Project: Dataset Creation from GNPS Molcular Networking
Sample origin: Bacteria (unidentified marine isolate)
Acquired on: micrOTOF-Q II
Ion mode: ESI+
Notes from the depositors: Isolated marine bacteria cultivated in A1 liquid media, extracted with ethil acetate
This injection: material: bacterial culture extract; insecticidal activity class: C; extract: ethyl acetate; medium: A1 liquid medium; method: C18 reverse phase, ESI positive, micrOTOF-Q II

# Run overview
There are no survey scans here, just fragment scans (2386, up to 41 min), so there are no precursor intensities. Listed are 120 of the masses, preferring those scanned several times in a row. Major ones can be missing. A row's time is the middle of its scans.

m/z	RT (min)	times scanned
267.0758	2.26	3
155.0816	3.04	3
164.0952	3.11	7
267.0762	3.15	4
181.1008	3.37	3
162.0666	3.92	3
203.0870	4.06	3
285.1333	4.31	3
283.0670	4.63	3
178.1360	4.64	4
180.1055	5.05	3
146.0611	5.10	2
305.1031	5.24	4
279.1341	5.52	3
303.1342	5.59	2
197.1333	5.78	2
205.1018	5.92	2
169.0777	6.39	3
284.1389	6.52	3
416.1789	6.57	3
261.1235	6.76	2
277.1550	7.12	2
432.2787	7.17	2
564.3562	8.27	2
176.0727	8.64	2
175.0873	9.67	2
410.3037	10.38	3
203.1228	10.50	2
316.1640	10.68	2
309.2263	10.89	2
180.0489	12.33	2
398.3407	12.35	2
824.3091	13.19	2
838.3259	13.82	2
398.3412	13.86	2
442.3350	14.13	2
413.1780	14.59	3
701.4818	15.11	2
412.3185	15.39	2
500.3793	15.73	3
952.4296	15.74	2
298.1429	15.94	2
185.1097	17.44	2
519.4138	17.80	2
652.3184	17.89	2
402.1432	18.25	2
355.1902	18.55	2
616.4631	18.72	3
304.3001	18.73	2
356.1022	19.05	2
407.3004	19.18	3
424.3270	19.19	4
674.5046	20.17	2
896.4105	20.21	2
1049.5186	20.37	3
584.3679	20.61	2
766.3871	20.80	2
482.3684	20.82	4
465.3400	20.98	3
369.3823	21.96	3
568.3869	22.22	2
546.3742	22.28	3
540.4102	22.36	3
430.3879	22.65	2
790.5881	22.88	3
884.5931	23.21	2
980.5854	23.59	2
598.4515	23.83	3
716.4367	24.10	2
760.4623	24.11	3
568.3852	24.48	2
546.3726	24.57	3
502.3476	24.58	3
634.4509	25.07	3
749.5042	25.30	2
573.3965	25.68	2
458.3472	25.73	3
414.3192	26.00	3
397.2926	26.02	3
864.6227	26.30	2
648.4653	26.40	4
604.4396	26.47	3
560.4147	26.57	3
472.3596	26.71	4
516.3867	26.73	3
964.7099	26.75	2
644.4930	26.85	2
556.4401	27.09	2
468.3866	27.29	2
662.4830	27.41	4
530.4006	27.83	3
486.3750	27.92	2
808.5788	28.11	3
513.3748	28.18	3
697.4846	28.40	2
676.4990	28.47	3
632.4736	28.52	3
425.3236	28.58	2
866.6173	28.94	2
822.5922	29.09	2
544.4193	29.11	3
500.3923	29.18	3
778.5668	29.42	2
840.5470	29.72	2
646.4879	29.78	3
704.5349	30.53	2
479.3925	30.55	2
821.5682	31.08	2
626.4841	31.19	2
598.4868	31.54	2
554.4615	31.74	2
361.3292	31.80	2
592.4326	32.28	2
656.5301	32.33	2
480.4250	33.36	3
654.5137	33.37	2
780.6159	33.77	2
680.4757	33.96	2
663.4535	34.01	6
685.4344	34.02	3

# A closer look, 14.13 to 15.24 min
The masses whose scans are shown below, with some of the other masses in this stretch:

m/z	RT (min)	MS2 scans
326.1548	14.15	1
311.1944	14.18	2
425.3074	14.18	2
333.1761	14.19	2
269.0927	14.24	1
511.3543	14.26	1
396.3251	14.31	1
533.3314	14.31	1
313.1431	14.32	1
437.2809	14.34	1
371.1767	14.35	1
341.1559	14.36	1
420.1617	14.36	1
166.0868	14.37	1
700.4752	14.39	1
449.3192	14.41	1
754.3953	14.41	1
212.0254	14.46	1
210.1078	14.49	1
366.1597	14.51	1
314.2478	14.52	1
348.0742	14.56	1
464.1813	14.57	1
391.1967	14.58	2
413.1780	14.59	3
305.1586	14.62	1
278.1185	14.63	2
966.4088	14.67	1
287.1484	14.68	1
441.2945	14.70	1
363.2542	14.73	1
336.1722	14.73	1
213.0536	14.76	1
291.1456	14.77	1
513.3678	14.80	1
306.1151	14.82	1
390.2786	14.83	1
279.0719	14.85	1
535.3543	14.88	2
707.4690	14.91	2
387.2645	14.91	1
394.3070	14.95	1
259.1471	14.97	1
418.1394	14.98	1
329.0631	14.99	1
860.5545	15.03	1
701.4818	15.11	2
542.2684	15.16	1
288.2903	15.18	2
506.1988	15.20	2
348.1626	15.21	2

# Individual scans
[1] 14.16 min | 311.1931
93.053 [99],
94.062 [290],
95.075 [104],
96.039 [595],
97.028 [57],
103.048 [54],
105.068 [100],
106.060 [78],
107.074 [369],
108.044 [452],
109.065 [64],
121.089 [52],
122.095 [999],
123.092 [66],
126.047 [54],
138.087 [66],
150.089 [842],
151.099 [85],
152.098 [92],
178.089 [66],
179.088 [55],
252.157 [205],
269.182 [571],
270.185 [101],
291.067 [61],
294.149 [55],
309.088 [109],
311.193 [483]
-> Neutral losses: C2H2O to 269.182. Low-mass fragments fit 123.092 C7H11N2+, 103.048 C3H7N2O2+, 93.053 C3H9O3+. Formula: undetermined. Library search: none.

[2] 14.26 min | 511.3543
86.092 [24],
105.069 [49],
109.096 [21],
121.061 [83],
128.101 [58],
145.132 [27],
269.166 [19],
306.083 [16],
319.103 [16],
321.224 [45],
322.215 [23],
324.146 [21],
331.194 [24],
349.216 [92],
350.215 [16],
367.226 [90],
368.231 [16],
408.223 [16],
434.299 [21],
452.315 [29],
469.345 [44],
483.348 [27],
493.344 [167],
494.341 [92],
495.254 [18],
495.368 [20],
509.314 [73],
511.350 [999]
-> Neutral losses: H2O to 493.344, C2H2O to 469.345. Formula: undetermined. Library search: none.

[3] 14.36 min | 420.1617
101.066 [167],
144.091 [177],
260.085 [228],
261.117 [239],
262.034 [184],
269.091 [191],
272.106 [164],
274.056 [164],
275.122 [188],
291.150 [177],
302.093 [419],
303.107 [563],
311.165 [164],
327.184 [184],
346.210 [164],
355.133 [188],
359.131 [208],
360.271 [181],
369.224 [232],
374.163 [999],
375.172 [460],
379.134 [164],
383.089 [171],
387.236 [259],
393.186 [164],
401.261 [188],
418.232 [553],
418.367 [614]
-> Formula: undetermined. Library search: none.

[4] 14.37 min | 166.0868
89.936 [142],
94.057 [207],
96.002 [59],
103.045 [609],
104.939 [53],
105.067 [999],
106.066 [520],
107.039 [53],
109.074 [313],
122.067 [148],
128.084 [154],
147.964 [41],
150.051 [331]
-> Best ion formula, uncertain: C9H12NO2+. Much of the strong signal is not assigned to this ion.

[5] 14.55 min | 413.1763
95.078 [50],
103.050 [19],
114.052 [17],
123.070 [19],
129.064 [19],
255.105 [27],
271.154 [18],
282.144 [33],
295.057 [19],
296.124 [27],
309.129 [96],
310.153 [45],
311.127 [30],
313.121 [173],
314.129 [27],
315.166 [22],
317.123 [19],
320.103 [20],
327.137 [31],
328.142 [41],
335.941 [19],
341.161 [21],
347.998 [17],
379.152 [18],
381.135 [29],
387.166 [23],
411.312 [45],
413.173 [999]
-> Candidate ion formulas, none certain: C22H23F2N4O2+ 0.29. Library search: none.

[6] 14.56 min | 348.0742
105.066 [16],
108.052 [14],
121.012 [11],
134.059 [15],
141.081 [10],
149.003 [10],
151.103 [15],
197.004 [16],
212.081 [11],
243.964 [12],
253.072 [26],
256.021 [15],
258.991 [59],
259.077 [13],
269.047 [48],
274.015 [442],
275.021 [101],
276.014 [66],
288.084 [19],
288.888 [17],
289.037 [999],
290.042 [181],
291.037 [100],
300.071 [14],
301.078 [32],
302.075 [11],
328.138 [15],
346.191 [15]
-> Candidate ion formulas, none certain: C13H18NO8S+ 0.23. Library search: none.

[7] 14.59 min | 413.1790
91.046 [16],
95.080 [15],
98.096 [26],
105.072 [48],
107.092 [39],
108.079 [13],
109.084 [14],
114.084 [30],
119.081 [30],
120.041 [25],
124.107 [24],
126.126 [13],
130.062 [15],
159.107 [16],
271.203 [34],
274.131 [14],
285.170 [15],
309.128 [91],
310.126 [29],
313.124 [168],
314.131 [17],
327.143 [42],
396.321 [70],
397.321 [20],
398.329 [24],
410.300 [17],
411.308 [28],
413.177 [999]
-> Low-mass fragments fit 126.126 C8H16N+, 98.096 C6H12N+. Formula: undetermined. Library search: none.

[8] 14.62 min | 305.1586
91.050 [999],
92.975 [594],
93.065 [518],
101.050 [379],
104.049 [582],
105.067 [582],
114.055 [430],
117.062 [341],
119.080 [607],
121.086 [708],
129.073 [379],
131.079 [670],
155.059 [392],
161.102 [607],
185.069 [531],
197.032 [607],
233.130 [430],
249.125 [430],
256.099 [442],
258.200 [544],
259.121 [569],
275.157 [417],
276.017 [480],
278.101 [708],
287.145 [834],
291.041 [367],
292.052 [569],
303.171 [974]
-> Neutral losses: H2O to 287.145. Low-mass fragments fit 131.079 C5H11N2O2+. Formula: undetermined. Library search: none.

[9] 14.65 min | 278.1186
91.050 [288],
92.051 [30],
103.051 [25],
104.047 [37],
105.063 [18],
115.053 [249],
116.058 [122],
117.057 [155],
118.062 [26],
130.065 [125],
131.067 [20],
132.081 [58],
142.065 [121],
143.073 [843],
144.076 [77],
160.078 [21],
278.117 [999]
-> Best ion formula, uncertain: C18H16NO2+.
Fragment ions: m/z 278.117 C18H16NO2+ (precursor); m/z 142.065 C10H8N+; m/z 132.081 C9H10N+; m/z 130.065 C9H8N+; m/z 115.053 C9H7+; m/z 104.047 C7H6N+

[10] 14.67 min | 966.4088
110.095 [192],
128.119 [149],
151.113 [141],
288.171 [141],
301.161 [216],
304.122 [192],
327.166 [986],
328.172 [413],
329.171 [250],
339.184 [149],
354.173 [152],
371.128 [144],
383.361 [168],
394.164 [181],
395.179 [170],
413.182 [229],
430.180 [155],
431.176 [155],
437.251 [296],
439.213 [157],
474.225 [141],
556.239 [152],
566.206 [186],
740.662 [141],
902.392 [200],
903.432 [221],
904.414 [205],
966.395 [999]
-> Neutral losses: CH2O2 + H2O to 902.392. Low-mass fragments fit 151.113 C10H15O+. Formula: undetermined. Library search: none.

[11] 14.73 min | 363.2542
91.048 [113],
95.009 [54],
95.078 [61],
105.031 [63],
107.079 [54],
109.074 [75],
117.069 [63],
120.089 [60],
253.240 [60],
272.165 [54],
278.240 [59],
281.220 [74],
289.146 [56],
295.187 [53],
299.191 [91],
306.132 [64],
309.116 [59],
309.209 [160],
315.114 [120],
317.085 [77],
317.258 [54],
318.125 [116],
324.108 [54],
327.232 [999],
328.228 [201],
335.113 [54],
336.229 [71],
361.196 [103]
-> Best ion formula, uncertain: C22H35O4+.
Fragment ions: m/z 327.232 C22H31O2+ (loss of 2 H2O); m/z 295.187 C17H27O4+ (loss of C5H8); m/z 117.069 C9H9+; m/z 105.031 C7H5O+

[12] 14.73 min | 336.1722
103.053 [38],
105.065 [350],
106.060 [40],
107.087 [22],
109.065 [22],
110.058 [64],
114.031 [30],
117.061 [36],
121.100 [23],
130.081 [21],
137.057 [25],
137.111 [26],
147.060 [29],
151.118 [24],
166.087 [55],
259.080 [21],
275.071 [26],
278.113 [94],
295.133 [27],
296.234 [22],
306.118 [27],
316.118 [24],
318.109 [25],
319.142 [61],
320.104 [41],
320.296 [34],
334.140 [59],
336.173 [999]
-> Neutral losses: NH3 to 319.142. Candidate ion formulas, none certain: C17H26N3O2S+ 0.31. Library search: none.

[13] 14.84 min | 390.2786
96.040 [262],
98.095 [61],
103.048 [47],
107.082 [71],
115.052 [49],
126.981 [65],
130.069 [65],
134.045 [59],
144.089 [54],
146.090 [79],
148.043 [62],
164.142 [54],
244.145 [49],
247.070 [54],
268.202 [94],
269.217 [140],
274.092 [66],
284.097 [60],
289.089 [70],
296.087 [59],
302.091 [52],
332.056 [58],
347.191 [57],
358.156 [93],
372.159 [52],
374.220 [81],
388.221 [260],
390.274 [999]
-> Low-mass fragments fit 98.095 C6H12N+. Formula: undetermined. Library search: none.

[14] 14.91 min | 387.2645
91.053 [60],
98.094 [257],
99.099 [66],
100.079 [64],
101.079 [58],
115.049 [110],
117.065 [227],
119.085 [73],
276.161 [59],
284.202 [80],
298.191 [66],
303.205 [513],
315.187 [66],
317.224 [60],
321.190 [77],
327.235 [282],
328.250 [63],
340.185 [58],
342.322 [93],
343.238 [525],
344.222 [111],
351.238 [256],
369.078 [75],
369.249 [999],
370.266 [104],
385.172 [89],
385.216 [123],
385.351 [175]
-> Best ion formula, uncertain: C23H35N2O3+.
Fragment ions: m/z 369.249 C23H33N2O2+ (loss of H2O); m/z 351.238 C23H31N2O+ (loss of 2 H2O); m/z 344.222 C21H30NO3+ (loss of C2H5N); m/z 343.238 C21H31N2O2+ (loss of C2H4O); m/z 317.224 C19H29N2O2+ (loss of C4H6O); m/z 303.205 C18H27N2O2+ (loss of C5H8O); m/z 284.202 C19H26NO+; m/z 276.161 C16H22NO3+; m/z 119.085 C9H11+; m/z 117.065 C4H9N2O2+; m/z 115.049 C4H7N2O2+; m/z 91.053 C7H7+

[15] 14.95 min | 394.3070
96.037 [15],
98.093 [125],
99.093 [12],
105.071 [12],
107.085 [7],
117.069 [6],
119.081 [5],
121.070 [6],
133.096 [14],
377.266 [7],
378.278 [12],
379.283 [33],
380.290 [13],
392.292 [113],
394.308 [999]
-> C27H40NO+; most likely C27H39NO as [M+H]+. No structure assigned.

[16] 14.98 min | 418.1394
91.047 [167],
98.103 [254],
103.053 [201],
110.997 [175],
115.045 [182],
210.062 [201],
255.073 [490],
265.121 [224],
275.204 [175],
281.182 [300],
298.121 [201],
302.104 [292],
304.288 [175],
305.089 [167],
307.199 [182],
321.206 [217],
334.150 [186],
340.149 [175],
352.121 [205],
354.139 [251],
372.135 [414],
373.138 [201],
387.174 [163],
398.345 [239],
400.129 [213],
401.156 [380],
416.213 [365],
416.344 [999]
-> Neutral losses: H2O to 400.129, CH2O2 to 372.135. Formula: undetermined. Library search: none.

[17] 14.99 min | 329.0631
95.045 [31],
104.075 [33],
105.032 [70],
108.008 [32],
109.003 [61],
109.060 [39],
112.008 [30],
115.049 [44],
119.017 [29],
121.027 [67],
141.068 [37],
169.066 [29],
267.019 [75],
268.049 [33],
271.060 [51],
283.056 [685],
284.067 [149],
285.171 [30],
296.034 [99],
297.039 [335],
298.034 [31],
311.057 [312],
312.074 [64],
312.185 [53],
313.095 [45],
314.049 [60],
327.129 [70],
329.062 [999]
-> C17H13O7+; most likely C17H12O7 as [M+H]+. No structure assigned. This scan alone may not settle the call.
Fragment ions: m/z 329.062 C17H13O7+ (precursor); m/z 311.057 C17H11O6+ (loss of H2O); m/z 297.039 C16H9O6+ (loss of CH4O); m/z 283.056 C16H11O5+ (loss of CH2O2); m/z 271.060 C15H11O5+ (loss of C2H2O2); m/z 141.068 C11H9+; m/z 121.027 C7H5O2+; m/z 105.032 C7H5O+

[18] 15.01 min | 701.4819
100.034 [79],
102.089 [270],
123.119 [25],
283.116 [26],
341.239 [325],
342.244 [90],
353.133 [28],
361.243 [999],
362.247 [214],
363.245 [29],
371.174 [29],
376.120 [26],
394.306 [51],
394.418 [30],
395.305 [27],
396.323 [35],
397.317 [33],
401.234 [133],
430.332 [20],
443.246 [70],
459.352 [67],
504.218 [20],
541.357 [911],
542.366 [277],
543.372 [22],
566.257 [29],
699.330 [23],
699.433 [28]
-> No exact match. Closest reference: C2 acyl DFO-D, CCC(=O)N(O)CCCCCNC(=O)CCC(=O)N(O)CCCCCNC(=O)CCC(=O)N(O)CCCCCNC(C)=O ([M+H]+ 617.3869), shifted by +84.0939 (+C6H12). (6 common, 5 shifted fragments) Likely C34H64N6O9, observed as [M+H]+. Treat the relationship as a lead only.

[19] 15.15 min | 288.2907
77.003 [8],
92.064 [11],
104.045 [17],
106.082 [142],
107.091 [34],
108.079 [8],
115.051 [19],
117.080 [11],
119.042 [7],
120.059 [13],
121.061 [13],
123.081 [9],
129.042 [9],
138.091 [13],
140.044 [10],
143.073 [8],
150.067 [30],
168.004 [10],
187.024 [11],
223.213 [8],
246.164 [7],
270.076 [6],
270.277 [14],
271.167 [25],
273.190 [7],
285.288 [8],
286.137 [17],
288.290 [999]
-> Best ion formula, uncertain: C17H38NO2+. This scan alone may not settle the call.

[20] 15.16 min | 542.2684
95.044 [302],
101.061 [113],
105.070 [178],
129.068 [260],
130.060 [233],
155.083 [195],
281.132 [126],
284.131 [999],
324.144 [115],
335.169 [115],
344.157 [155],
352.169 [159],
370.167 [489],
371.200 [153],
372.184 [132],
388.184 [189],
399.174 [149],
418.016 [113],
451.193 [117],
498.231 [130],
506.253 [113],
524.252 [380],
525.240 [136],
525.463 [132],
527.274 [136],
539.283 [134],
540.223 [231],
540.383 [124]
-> Neutral losses: NH3 to 525.240, H2O to 524.252. Candidate ion formulas, none certain: C29H40N3O5S+ 0.15. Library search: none.

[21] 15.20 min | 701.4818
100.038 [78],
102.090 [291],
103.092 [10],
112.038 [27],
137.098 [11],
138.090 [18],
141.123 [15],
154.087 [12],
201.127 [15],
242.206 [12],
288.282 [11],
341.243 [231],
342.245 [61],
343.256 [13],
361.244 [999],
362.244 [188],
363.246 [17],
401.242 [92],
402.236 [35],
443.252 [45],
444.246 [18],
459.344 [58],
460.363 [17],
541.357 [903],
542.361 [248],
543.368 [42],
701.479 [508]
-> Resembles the [M+H]+ spectrum of C2 acyl DFO-D (CCC(=O)N(O)CCCCCNC(=O)CCC(=O)N(O)CCCCCNC(=O)CCC(=O)N(O)CCCCCNC(C)=O, m/z 617.3869); the precursor differs by +C6H12. (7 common, 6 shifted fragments) Formula C34H64N6O9, [M+H]+. Treat the relationship as a lead only.
Fragment ions: m/z 701.479 C34H65N6O9+ (precursor); m/z 444.246 C19H34N5O7+; m/z 402.236 C17H32N5O6+

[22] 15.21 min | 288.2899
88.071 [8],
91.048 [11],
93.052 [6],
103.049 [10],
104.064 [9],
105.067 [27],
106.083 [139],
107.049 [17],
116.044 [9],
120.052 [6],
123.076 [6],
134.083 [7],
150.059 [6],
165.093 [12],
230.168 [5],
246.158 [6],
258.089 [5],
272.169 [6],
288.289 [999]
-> Best ion formula, uncertain: C17H38NO2+. This scan alone may not settle the call.

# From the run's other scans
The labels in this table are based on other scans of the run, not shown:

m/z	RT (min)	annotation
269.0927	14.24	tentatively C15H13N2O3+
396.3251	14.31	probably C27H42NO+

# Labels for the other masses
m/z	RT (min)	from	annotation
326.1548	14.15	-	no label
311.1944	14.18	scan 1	no label
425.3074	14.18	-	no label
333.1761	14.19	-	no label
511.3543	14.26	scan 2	no label
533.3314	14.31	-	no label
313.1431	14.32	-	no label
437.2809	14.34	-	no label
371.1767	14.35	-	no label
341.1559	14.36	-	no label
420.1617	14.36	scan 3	no label
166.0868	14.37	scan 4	tentatively C9H12NO2+ (the spectrum may be mixed)
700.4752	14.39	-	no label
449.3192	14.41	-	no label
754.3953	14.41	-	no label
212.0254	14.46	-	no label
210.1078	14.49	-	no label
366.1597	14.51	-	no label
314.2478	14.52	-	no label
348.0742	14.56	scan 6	no label
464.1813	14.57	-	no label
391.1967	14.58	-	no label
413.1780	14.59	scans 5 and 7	no label
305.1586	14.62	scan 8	no label
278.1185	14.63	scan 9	tentatively C18H16NO2+
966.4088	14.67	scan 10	no label
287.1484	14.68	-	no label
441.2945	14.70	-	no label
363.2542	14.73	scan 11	tentatively C22H35O4+
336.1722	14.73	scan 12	no label
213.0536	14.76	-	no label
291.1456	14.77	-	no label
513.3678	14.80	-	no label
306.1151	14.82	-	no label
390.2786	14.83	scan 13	no label
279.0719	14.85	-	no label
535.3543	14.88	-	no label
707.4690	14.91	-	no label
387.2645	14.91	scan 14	tentatively C23H35N2O3+
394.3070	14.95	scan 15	probably C27H39NO [M+H]+
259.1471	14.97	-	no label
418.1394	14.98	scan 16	no label
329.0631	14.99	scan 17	probably C17H12O7 [M+H]+
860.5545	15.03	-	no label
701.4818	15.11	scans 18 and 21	probably C34H64N6O9 [M+H]+
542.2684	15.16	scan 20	no label
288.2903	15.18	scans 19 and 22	tentatively C17H38NO2+
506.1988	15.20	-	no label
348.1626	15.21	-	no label